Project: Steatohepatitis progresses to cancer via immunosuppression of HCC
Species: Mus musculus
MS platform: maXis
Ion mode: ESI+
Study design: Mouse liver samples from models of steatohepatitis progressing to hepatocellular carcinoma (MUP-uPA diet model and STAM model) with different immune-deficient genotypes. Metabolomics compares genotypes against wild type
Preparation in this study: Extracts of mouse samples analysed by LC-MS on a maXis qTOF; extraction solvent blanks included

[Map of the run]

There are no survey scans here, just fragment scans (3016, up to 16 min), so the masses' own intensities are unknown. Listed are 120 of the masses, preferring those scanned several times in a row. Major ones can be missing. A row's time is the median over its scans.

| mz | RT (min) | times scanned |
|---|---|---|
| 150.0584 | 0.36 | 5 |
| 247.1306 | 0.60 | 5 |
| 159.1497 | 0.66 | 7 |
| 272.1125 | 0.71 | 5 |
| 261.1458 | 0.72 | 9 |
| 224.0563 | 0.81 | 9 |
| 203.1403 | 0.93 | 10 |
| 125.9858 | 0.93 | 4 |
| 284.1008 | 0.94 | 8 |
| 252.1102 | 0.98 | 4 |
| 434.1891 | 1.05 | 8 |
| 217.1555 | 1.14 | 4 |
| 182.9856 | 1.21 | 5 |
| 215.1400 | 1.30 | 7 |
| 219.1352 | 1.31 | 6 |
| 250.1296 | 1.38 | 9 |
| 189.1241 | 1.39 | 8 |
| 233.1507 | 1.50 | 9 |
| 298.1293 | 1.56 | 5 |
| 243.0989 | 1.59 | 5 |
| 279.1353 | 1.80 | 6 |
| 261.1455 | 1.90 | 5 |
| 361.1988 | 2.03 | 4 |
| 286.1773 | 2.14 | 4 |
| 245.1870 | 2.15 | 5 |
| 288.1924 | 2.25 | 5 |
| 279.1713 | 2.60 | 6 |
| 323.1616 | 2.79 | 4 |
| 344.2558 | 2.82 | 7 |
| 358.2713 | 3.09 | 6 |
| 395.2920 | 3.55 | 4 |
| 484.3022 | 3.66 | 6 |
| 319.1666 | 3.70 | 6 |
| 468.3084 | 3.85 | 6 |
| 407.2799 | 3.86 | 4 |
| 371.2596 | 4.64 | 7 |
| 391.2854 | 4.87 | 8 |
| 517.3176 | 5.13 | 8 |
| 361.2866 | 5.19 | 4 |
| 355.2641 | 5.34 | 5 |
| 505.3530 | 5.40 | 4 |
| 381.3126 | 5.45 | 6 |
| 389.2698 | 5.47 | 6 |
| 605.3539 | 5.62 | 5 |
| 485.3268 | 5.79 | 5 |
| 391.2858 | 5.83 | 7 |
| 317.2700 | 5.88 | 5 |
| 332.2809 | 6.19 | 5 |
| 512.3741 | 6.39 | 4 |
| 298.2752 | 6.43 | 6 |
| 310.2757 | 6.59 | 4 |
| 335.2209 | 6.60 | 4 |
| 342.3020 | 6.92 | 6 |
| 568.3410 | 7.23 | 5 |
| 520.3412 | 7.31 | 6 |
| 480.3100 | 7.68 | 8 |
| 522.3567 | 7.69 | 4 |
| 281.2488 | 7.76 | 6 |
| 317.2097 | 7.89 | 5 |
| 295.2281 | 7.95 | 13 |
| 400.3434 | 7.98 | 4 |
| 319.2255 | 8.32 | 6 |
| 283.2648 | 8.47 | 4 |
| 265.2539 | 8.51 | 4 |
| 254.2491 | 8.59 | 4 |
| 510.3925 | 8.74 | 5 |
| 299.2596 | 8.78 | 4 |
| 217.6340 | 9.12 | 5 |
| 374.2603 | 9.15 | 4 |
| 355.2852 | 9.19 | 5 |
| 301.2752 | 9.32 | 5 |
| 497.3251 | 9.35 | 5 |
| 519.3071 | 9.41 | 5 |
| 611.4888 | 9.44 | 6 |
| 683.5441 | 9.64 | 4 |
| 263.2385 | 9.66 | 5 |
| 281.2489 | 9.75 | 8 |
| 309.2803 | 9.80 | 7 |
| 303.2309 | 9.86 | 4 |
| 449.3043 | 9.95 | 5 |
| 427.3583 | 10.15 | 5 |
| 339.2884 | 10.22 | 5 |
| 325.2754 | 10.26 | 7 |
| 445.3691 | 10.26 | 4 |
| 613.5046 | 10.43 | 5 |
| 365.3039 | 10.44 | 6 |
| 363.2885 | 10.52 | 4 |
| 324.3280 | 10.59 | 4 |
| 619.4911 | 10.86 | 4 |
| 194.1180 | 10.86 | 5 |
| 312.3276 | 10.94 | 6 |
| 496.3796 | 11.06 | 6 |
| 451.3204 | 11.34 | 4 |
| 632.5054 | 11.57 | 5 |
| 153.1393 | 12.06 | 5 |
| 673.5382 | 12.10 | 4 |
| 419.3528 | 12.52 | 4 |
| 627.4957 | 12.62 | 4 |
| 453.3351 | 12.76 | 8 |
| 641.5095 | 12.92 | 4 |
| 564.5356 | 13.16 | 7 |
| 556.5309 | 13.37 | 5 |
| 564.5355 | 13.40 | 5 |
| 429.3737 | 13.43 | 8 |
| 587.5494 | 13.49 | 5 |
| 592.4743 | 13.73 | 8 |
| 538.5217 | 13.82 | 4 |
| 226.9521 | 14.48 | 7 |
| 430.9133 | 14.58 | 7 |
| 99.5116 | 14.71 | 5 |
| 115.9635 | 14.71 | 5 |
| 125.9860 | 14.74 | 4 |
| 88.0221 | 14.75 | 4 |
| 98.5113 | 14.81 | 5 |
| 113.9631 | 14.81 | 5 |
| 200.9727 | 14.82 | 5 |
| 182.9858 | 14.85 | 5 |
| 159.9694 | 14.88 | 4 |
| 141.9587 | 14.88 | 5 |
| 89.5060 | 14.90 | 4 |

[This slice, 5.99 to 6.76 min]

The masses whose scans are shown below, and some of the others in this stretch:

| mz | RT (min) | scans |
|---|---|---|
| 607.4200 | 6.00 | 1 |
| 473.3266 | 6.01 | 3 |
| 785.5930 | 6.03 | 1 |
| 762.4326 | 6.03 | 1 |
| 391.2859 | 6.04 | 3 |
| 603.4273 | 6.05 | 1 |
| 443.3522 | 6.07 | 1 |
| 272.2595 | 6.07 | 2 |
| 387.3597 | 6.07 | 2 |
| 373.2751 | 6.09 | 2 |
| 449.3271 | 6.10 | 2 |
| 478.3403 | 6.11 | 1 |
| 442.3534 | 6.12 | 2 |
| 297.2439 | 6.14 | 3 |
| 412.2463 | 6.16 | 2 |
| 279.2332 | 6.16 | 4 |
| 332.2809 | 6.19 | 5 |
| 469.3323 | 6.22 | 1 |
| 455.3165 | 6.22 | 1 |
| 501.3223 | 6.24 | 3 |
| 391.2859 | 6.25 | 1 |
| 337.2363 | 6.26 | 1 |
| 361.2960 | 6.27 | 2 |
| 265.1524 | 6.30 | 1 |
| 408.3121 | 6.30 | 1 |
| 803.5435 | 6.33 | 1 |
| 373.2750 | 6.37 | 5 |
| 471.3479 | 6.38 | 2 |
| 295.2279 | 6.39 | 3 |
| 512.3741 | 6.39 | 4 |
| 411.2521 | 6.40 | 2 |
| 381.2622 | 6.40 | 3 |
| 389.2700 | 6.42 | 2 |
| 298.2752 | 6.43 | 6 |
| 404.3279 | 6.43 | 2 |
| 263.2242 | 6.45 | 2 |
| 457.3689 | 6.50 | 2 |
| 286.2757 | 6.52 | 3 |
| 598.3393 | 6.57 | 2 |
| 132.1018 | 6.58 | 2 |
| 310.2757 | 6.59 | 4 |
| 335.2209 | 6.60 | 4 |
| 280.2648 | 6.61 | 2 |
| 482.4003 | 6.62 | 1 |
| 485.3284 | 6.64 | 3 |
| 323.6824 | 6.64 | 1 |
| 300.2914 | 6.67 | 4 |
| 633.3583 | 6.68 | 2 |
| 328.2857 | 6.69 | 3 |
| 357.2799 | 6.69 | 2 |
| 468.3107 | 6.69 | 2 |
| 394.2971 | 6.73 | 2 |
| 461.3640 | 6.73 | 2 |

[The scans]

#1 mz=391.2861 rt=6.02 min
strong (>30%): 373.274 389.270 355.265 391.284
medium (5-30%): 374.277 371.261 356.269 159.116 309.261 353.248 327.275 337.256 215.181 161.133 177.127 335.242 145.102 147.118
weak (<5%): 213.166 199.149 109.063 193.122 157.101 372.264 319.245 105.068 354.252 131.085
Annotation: Ion formula C24H39O4+; adduct and structure open. Estimated probability 1.00. Class: Steroids and steroid derivatives.
Peak formulas, by exact mass:
- 391.284: C24H39O4+ (precursor)
- 373.274: C24H37O3+ loss of H2O
- 355.265: C24H35O2+ loss of 2 H2O
- 215.181: C16H23+
- 199.149: C15H19+
- 177.127: C12H17O+
- 161.133: C12H17+
- 159.116: C12H15+
- 147.118: C11H15+
- 145.102: C11H13+

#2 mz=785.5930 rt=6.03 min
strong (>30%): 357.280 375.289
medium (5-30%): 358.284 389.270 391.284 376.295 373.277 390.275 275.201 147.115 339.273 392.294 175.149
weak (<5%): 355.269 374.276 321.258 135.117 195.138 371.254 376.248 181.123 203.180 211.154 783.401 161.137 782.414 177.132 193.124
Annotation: Ion formula C48H81O8+; adduct and structure open. Estimated probability 1.00.
Peak formulas, by exact mass:
- 391.284: C24H39O4+
- 389.270: C24H37O4+
- 375.289: C24H39O3+
- 357.280: C24H37O2+
- 275.201: C18H27O2+
- 175.149: C13H19+

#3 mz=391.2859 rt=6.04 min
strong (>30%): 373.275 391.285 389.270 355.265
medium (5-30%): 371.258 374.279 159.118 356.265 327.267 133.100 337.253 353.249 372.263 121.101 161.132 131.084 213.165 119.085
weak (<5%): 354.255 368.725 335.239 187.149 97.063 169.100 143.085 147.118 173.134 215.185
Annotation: Ion formula C24H39O4+; adduct and structure open. Estimated probability 1.00.
Peak formulas, by exact mass:
- 391.285: C24H39O4+ (precursor)
- 373.275: C24H37O3+ loss of H2O
- 355.265: C24H35O2+ loss of 2 H2O
- 337.253: C24H33O+ loss of 3 H2O
- 327.267: C23H35O+ loss of CH2O2 + H2O
- 213.165: C16H21+
- 187.149: C14H19+
- 161.132: C12H17+
- 159.118: C12H15+
- 143.085: C11H11+
- 121.101: C9H13+

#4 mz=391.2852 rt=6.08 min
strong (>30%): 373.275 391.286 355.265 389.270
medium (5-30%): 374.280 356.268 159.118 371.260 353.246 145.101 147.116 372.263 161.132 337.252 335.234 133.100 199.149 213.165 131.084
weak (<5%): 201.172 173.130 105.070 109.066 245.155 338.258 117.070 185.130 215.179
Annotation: Ion formula C24H39O4+; adduct and structure open. Estimated probability 1.00.
Peak formulas, by exact mass:
- 391.286: C24H39O4+ (precursor)
- 373.275: C24H37O3+ loss of H2O
- 355.265: C24H35O2+ loss of 2 H2O
- 337.252: C24H33O+ loss of 3 H2O
- 245.155: C16H21O2+
- 215.179: C16H23+
- 199.149: C15H19+
- 161.132: C12H17+
- 145.101: C11H13+
- 117.070: C9H9+
- 109.066: C7H9O+
- 105.070: C8H9+

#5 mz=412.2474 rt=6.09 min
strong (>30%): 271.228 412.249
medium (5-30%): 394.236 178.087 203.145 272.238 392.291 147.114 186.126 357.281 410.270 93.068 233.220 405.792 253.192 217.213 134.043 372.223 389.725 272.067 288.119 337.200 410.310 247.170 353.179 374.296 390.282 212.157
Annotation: Level 3: LPE 13:0 | C18H38NO7P | [M+H]+.
Peak formulas, by exact mass:
- 412.249: C18H39NO7P+ (precursor)
- 394.236: C18H37NO6P+ loss of H2O
- 271.228: C16H31O3+
- 253.192: C12H30O3P+
- 247.170: C16H23O2+
- 178.087: C10H12NO2+

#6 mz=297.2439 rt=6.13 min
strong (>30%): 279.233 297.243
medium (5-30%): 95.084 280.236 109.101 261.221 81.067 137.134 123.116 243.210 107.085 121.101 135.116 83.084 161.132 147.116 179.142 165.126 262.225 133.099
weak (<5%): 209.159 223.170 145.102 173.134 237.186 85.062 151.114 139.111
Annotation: Ion formula C18H33O3+; adduct and structure open. Estimated probability 1.00.
Peak formulas, by exact mass:
- 297.243: C18H33O3+ (precursor)
- 279.233: C18H31O2+ loss of H2O
- 261.221: C18H29O+ loss of 2 H2O
- 223.170: C14H23O2+ loss of C4H10O
- 161.132: C12H17+
- 147.116: C11H15+
- 135.116: C10H15+
- 123.116: C9H15+
- 121.101: C9H13+
- 109.101: C8H13+
- 107.085: C8H11+

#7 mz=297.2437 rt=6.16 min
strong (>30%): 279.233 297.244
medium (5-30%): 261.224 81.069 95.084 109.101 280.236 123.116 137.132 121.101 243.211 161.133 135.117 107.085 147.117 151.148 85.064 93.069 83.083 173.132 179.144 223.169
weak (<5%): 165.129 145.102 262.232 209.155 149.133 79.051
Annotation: Ion formula C18H33O3+; adduct and structure open. Estimated probability 1.00.
Peak formulas, by exact mass:
- 297.244: C18H33O3+ (precursor)
- 279.233: C18H31O2+ loss of H2O
- 243.211: C18H27+ loss of 3 H2O
- 223.169: C14H23O2+ loss of C4H10O
- 179.144: C12H19O+
- 161.133: C12H17+
- 151.148: C11H19+
- 147.117: C11H15+
- 135.117: C10H15+
- 123.116: C9H15+
- 121.101: C9H13+
- 109.101: C8H13+
- 107.085: C8H11+
- 85.064: C5H9O+

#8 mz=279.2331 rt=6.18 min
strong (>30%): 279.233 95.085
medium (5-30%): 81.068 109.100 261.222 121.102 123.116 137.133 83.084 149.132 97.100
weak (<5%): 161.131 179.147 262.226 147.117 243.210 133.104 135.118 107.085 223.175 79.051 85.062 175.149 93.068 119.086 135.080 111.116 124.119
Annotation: Ion formula C18H31O2+; adduct and structure open. Estimated probability 1.00.
Peak formulas, by exact mass:
- 279.233: C18H31O2+ (precursor)
- 261.222: C18H29O+ loss of H2O
- 243.210: C18H27+ loss of 2 H2O
- 175.149: C13H19+
- 149.132: C11H17+
- 147.117: C11H15+
- 137.133: C10H17+
- 135.118: C10H15+
- 135.080: C9H11O+
- 123.116: C9H15+
- 121.102: C9H13+
- 119.086: C9H11+
- 107.085: C8H11+
- 95.085: C7H11+

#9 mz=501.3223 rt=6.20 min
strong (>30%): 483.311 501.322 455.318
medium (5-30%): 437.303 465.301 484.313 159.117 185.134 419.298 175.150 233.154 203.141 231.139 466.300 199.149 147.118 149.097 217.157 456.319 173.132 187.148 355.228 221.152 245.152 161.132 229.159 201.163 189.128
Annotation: Ion formula C30H45O6+; adduct and structure open. Estimated probability 1.00.
Peak formulas, by exact mass:
- 501.322: C30H45O6+ (precursor)
- 483.311: C30H43O5+ loss of H2O
- 465.301: C30H41O4+ loss of 2 H2O
- 455.318: C29H43O4+ loss of CH2O2
- 437.303: C29H41O3+ loss of CH2O2 + H2O
- 355.228: C23H31O3+
- 233.154: C15H21O2+
- 231.139: C15H19O2+
- 229.159: C16H21O+
- 201.163: C15H21+
- 199.149: C15H19+
- 189.128: C13H17O+
- 187.148: C14H19+
- 173.132: C13H17+
- 161.132: C12H17+
- 159.117: C12H15+
- 149.097: C10H13O+

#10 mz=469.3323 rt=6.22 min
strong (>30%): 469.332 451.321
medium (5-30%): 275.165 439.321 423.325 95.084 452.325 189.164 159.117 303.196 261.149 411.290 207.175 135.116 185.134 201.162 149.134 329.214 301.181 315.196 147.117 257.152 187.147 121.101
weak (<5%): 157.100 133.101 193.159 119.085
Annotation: Ion formula C30H45O4+; adduct and structure open. Estimated probability 1.00.
Peak formulas, by exact mass:
- 469.332: C30H45O4+ (precursor)
- 451.321: C30H43O3+ loss of H2O
- 439.321: C29H43O3+ loss of CH2O
- 423.325: C29H43O2+ loss of CH2O2
- 411.290: C27H39O3+ loss of C3H6O
- 315.196: C20H27O3+
- 303.196: C19H27O3+
- 301.181: C19H25O3+
- 275.165: C17H23O3+
- 261.149: C16H21O3+
- 207.175: C14H23O+
- 193.159: C13H21O+
- 189.164: C14H21+
- 187.147: C14H19+
- 185.134: C14H17+
- 159.117: C12H15+
- 149.134: C11H17+
- 147.117: C11H15+
- 133.101: C10H13+
- 121.101: C9H13+
- 119.085: C9H11+

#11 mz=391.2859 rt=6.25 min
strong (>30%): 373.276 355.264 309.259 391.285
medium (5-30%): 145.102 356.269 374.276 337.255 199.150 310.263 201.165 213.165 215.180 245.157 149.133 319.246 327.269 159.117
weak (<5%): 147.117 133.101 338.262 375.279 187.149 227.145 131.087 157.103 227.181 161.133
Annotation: Tentative: 12-Ketolithocholic acid (C24H38O4, [M+H]+), CC(CCC(=O)O)C1CCC2C3CCC4CC(O)CCC4(C)C3CC(=O)C12C, or a close isomer.
Peak formulas, by exact mass:
- 391.285: C24H39O4+ (precursor)
- 373.276: C24H37O3+ loss of H2O
- 355.264: C24H35O2+ loss of 2 H2O
- 327.269: C23H35O+ loss of CH2O2 + H2O
- 309.259: C23H33+
- 215.180: C16H23+
- 213.165: C16H21+
- 201.165: C15H21+
- 161.133: C12H17+
- 149.133: C11H17+
- 145.102: C11H13+

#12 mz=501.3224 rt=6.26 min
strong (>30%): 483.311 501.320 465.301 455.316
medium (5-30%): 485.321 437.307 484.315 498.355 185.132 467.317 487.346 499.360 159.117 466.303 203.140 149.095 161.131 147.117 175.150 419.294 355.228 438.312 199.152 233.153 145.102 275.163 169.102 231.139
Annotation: Ion formula C30H45O6+; adduct and structure open. Estimated probability 1.00.
Peak formulas, by exact mass:
- 501.320: C30H45O6+ (precursor)
- 483.311: C30H43O5+ loss of H2O
- 465.301: C30H41O4+ loss of 2 H2O
- 455.316: C29H43O4+ loss of CH2O2
- 437.307: C29H41O3+ loss of CH2O2 + H2O
- 419.294: C29H39O2+
- 355.228: C23H31O3+
- 275.163: C17H23O3+
- 233.153: C15H21O2+
- 231.139: C15H19O2+
- 185.132: C14H17+
- 169.102: C13H13+
- 159.117: C12H15+
- 149.095: C10H13O+
- 147.117: C11H15+
- 145.102: C11H13+

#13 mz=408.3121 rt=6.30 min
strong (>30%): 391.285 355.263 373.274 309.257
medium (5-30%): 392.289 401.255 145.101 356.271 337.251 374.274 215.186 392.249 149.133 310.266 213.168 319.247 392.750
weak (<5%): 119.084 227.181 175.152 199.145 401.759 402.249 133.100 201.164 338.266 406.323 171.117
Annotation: Elutes with scan 11, and the two masses fit one molecule, C24H38O4, as [M+H]+ there and [M+NH4]+ here. [M+NH4]+ of C24H38O4; probably 12-Ketolithocholic acid, CC(CCC(=O)O)C1CCC2C3CCC4CC(O)CCC4(C)C3CC(=O)C12C or a near isomer. Estimated probability 0.79.
Peak formulas, by exact mass:
- 391.285: C24H39O4+ loss of NH3
- 373.274: C24H37O3+ loss of H2O + NH3
- 356.271: C24H36O2+•
- 355.263: C24H35O2+ loss of 2 H2O + NH3
- 309.257: C23H33+
- 149.133: C11H17+
- 145.101: C11H13+
Chance of each structure for C24H38O4 [M+NH4]+:
- 12-Ketolithocholic acid, CC(CCC(=O)O)C1CCC2C3CCC4CC(O)CCC4(C)C3CC(=O)C12C: 0.47
- 3a,7k-chenodeoxy-cholic-acid, CC(CCC(=O)O)C1CCC2C3C(=O)CC4CC(O)CCC4(C)C3CCC12C: 0.07
- 3beta-Hydroxy-11-oxo-5beta-cholan-24-oic Acid, CC(CCC(=O)O)C1CCC2C3CCC4CC(O)CCC4(C)C3C(=O)CC12C: 0.04
- CC(CCC(=O)O)C1CCC2C3CCC4CCCCC4(C)C3C(=O)C(O)C12C: 0.03
- other: 0.39

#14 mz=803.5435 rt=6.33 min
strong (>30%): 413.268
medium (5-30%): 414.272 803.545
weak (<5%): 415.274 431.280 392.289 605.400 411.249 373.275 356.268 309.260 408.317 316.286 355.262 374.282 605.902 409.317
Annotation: Elutes with scan 13, and together they fit one molecule, C24H38O4, as [M+NH4]+ there and [2M+Na]+ here. That would make the ion C48H76NaO8+.

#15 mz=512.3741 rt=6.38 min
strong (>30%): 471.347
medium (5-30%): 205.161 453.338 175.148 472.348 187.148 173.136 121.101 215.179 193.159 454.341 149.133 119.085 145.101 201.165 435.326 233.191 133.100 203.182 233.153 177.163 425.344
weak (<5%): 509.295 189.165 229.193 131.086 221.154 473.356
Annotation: Ion formula C32H50NO4+; adduct and structure open. This ion alone may not settle the call. Estimated probability 0.91.
Peak formulas, by exact mass:
- 471.347: C30H47O4+ loss of C2H3N
- 453.338: C30H45O3+ loss of C2H5NO
- 435.326: C30H43O2+ loss of C2H7NO2
- 233.191: C16H25O+
- 233.153: C15H21O2+
- 215.179: C16H23+
- 193.159: C13H21O+
- 189.165: C14H21+
- 187.148: C14H19+
- 177.163: C13H21+
- 175.148: C13H19+
- 149.133: C11H17+
- 145.101: C11H13+
- 121.101: C9H13+
- 119.085: C9H11+

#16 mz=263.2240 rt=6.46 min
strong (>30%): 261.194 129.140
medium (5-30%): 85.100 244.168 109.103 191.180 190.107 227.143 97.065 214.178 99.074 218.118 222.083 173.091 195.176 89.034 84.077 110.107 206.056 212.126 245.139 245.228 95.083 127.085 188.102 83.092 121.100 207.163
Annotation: No confident formula. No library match.

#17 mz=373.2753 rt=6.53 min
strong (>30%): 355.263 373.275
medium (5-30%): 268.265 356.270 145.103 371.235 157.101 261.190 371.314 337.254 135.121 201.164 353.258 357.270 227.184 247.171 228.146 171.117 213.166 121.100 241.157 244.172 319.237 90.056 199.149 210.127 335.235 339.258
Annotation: This mass peaks at the same time as that of scan 13, and the two masses fit one molecule, C24H38O4, as [M+NH4]+ there and [M+H-H2O]+ here. So this ion is probably C24H37O3+.
Peak formulas, by exact mass:
- 373.275: C24H37O3+ (precursor)
- 356.270: C24H36O2+•
- 355.263: C24H35O2+ loss of H2O
- 337.254: C24H33O+ loss of 2 H2O
- 247.171: C16H23O2+
- 201.164: C15H21+
- 199.149: C15H19+
- 171.117: C13H15+
- 157.101: C12H13+

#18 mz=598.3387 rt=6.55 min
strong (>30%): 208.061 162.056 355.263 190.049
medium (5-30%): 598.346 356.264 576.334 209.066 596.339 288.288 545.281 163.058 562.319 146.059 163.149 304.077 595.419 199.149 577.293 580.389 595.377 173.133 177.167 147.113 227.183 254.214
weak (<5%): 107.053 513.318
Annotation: Fragments with one fitting formula: 173.133 C13H17+, 147.113 C6H15N2O2+. No confident formula. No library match.

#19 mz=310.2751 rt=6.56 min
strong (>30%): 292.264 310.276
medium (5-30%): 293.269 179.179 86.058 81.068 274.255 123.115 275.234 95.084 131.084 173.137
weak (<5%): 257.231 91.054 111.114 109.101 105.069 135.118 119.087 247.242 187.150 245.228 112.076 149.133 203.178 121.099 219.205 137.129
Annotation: Ion formula C19H36NO2+; adduct and structure open. A better scan would help confirm this. Estimated probability 0.97.
Peak formulas, by exact mass:
- 310.276: C19H36NO2+ (precursor)
- 292.264: C19H34NO+ loss of H2O
- 179.179: C13H23+
- 109.101: C8H13+
- 91.054: C7H7+

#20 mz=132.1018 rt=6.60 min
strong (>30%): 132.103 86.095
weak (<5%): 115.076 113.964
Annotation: Ion formula probably C6H14NO2+.

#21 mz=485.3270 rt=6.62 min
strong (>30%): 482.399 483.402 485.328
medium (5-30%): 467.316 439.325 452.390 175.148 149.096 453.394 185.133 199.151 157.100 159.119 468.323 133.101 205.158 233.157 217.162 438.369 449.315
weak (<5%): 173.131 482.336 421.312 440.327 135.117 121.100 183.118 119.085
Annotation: C30H45O5+; most likely C30H44O5 as [M+H]+. No structure assigned. Much of the strong signal is not assigned to this ion.

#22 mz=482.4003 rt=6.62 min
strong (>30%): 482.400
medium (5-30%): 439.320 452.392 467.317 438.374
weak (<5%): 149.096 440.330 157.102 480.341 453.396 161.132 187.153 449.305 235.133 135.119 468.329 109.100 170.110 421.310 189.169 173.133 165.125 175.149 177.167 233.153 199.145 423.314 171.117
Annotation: Fragments with one fitting formula: 173.133 C13H17+, 171.117 C13H15+, 161.132 C12H17+, 157.102 C12H13+, 149.096 C10H13O+. No confident formula. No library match.

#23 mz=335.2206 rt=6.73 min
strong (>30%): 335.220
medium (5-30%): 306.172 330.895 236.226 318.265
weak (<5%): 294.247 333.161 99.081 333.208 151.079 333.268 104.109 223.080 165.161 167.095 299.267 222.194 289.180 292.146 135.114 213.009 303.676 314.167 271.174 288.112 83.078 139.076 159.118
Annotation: Fragments with one fitting formula: 139.076 C8H11O2+, 99.081 C6H11O+. No confident formula. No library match.

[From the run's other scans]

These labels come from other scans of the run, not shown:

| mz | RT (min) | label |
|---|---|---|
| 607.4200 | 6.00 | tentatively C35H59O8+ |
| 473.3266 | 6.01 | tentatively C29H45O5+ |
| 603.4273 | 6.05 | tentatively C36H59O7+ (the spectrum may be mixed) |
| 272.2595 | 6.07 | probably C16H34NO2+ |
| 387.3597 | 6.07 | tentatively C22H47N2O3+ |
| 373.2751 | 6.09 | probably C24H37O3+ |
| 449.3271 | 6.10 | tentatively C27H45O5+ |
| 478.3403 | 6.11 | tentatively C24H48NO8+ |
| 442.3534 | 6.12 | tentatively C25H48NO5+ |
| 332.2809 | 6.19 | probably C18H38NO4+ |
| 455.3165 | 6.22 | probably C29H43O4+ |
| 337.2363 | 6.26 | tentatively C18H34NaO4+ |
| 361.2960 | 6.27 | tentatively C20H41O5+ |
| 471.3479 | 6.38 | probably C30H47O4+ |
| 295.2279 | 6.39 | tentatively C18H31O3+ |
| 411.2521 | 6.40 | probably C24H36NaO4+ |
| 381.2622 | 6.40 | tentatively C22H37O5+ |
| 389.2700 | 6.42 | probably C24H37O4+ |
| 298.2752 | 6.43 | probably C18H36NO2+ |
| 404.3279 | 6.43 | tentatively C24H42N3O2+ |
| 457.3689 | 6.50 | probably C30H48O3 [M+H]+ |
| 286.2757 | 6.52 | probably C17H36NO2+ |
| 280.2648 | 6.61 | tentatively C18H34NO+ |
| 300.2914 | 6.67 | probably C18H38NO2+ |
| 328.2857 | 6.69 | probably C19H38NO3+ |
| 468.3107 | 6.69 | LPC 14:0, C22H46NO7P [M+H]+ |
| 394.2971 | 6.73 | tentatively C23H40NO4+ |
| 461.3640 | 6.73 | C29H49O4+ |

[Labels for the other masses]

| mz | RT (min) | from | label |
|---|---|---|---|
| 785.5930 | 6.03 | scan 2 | C48H81O8+ |
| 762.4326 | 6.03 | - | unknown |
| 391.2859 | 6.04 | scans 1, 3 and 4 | C24H39O4+ |
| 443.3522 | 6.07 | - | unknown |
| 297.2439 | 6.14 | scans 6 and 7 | C18H33O3+ |
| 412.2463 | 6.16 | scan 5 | LPE 13:0, C18H38NO7P [M+H]+ |
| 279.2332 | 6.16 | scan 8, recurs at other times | C18H31O2+ (perhaps background, or a peak's tail) |
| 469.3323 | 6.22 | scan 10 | C30H45O4+ |
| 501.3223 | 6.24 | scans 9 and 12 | C30H45O6+ |
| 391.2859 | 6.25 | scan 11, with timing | probably [M+H]+ of the molecule that gives 408.3121 (likely 12-Ketolithocholic acid or an isomer) |
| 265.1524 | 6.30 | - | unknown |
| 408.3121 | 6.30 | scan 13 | likely 12-Ketolithocholic acid or an isomer, C24H38O4 [M+NH4]+ |
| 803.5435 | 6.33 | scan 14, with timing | probably [2M+Na]+ of the molecule that gives 408.3121 (likely 12-Ketolithocholic acid or an isomer) |
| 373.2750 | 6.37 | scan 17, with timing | probably [M+H-H2O]+ of the molecule that gives 408.3121 (likely 12-Ketolithocholic acid or an isomer) |
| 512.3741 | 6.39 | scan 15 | probably C32H50NO4+ |
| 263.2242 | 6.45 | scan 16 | unknown |
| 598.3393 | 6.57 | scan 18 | unknown |
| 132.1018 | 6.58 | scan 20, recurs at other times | tentatively C6H14NO2+ (perhaps background, or a peak's tail) |
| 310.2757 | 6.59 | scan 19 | probably C19H36NO2+ |
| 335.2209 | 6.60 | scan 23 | unknown |
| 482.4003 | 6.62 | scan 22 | unknown |
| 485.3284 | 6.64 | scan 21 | probably C30H44O5 [M+H]+ (the spectrum may be mixed) |
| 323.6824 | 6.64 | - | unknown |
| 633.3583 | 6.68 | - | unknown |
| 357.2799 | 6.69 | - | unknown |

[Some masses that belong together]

- At 6.30 min, 4 masses probably come from one molecule, likely 12-Ketolithocholic acid or an isomer (C24H38O4): 408.3121 [M+NH4]+, 391.2859 [M+H]+, 373.2750 [M+H-H2O]+ and 803.5435 [2M+Na]+.